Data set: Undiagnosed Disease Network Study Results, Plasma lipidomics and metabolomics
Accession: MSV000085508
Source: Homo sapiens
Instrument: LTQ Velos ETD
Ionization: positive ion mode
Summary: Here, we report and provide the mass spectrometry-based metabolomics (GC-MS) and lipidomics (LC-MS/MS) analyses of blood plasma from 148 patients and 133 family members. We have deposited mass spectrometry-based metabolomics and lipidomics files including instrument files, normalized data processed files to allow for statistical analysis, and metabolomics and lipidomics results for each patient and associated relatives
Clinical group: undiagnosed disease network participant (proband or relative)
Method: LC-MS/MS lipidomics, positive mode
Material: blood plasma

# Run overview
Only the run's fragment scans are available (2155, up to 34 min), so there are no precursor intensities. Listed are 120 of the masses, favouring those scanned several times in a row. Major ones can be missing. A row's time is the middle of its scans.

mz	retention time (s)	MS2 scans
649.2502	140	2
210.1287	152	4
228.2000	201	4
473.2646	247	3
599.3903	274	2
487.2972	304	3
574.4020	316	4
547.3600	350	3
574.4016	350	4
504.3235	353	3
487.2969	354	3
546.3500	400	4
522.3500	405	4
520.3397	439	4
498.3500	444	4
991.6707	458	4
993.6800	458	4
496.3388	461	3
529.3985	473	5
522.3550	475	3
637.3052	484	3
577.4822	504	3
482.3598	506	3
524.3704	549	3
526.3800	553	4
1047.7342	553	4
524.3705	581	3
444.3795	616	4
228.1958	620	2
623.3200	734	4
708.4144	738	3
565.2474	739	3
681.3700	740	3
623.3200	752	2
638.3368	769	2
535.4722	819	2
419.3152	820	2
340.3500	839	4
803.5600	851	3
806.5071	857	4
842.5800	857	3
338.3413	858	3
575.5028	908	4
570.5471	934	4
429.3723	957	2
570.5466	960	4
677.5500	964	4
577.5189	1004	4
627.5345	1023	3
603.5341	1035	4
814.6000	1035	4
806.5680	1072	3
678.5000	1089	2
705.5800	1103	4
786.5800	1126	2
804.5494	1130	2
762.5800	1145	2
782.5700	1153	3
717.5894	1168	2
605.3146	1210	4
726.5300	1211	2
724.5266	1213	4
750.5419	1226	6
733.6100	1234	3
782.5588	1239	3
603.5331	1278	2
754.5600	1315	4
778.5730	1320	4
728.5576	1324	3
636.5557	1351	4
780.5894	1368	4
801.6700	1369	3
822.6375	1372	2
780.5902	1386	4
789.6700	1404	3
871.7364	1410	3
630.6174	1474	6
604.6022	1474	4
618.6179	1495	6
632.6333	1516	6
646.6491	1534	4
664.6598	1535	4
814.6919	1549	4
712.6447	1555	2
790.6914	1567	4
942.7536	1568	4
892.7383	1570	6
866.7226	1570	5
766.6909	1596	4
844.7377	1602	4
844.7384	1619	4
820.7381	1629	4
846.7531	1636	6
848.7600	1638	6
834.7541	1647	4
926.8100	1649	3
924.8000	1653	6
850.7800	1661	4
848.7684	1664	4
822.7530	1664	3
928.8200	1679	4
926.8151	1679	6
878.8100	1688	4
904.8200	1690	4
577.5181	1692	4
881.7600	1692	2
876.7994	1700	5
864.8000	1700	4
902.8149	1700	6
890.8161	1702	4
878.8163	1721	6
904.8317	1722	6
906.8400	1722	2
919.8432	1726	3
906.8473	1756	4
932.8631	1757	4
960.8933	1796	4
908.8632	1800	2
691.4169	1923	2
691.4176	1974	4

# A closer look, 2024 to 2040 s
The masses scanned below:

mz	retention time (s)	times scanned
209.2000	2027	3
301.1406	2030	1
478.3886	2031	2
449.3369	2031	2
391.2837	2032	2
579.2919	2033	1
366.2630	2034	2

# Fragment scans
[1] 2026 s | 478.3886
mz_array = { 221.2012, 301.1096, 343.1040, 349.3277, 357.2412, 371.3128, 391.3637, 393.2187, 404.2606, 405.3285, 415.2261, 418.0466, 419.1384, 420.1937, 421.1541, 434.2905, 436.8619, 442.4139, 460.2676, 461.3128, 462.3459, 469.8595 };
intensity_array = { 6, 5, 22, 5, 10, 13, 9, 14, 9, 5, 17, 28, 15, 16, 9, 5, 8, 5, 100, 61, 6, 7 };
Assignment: Tentative composition C29H52NO4+. A better scan would help confirm this. Some main peaks are unassigned, so the spectrum may be mixed.

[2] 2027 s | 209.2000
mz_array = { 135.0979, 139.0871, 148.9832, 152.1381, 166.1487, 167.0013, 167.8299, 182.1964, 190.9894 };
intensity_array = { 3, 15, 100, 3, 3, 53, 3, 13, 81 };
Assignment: Likely siloxane background ion. A better scan would help confirm this. Confidence 0.74.

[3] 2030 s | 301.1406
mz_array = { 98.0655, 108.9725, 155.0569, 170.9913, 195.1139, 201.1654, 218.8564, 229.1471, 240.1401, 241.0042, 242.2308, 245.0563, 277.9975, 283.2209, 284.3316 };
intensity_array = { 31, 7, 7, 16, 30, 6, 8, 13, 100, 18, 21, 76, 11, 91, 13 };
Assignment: Tentative composition C16H22NaO4+. A better scan would help confirm this. Some main peaks are unassigned, so the spectrum may be mixed.

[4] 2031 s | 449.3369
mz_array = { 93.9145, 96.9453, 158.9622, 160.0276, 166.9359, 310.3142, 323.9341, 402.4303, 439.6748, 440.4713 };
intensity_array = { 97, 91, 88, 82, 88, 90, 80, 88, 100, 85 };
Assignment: Tentative composition C26H45N2O4+. A better scan would help confirm this.

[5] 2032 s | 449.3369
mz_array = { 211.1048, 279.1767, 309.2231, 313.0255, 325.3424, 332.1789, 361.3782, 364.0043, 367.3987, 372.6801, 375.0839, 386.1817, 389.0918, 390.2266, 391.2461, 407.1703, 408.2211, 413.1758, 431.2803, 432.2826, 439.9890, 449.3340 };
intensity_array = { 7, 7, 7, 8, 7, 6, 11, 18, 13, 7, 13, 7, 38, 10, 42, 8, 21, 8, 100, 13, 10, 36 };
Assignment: Tentative composition C26H45N2O4+. A better scan would help confirm this. Some main peaks are unassigned, so the spectrum may be mixed.

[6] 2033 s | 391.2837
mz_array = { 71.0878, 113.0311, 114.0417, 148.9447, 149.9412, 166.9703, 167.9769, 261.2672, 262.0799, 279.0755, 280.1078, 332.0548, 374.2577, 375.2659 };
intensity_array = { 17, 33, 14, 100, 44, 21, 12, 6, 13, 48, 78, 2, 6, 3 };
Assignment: Tentative composition C24H39O4+. A better scan would help confirm this. Some main peaks are unassigned, so the spectrum may be mixed.

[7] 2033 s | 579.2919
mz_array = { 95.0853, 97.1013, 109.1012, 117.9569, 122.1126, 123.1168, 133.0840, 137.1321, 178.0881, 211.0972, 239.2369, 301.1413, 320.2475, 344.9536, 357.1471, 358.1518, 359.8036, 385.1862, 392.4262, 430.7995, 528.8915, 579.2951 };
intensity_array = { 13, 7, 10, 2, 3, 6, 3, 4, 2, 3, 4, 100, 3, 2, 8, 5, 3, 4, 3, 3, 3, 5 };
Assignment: Tentative composition C32H44NaO8+. Confidence 0.59.
Fragment ions: 95.0853: C7H11+ | 97.1013: C7H13+ | 109.1012: C8H13+ | 123.1168: C9H15+ | 301.1413: C16H22NaO4+ | 357.1471: C22H22NaO3+ | 579.2951: precursor

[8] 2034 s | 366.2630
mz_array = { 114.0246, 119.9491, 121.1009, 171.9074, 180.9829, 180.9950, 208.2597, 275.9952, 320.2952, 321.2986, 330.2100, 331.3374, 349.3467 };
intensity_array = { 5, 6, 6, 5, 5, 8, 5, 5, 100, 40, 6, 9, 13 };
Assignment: Tentative composition C21H36NO4+. A better scan would help confirm this.

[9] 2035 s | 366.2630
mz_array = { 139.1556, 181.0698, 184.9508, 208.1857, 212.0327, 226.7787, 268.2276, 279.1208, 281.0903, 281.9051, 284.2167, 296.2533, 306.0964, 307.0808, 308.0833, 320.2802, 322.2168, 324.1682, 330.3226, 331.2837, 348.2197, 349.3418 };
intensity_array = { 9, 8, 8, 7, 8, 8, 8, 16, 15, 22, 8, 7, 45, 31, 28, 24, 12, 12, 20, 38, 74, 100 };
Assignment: Tentative composition C21H36NO4+. A better scan would help confirm this. Some main peaks are unassigned, so the spectrum may be mixed.

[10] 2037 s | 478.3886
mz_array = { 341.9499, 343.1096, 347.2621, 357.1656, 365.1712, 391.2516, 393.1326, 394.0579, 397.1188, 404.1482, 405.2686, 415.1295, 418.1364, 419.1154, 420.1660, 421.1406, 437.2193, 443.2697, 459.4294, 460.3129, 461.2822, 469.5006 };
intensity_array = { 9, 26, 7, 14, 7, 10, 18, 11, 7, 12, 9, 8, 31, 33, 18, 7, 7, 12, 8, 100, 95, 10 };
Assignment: Tentative composition C29H52NO4+. Some main peaks are unassigned, so the spectrum may be mixed.

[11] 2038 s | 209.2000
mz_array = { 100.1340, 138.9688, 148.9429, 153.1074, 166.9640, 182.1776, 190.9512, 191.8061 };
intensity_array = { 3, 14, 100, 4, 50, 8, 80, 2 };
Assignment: Likely siloxane background ion. A better scan would help confirm this. Confidence 0.88.

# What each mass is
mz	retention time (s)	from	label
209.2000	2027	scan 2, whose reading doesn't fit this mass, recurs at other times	unknown (perhaps background, or a peak's tail)
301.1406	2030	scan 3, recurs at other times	tentatively C16H22NaO4+ (the spectrum may be mixed) (perhaps background, or a peak's tail)
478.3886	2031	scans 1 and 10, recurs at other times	tentatively C29H52NO4+ (the spectrum may be mixed) (perhaps background, or a peak's tail)
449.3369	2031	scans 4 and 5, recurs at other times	tentatively C26H45N2O4+ (perhaps background, or a peak's tail)
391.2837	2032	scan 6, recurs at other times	tentatively C24H39O4+ (the spectrum may be mixed) (perhaps background, or a peak's tail)
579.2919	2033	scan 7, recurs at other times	tentatively C32H44NaO8+ (perhaps background, or a peak's tail)
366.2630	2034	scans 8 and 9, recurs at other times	tentatively C21H36NO4+ (perhaps background, or a peak's tail)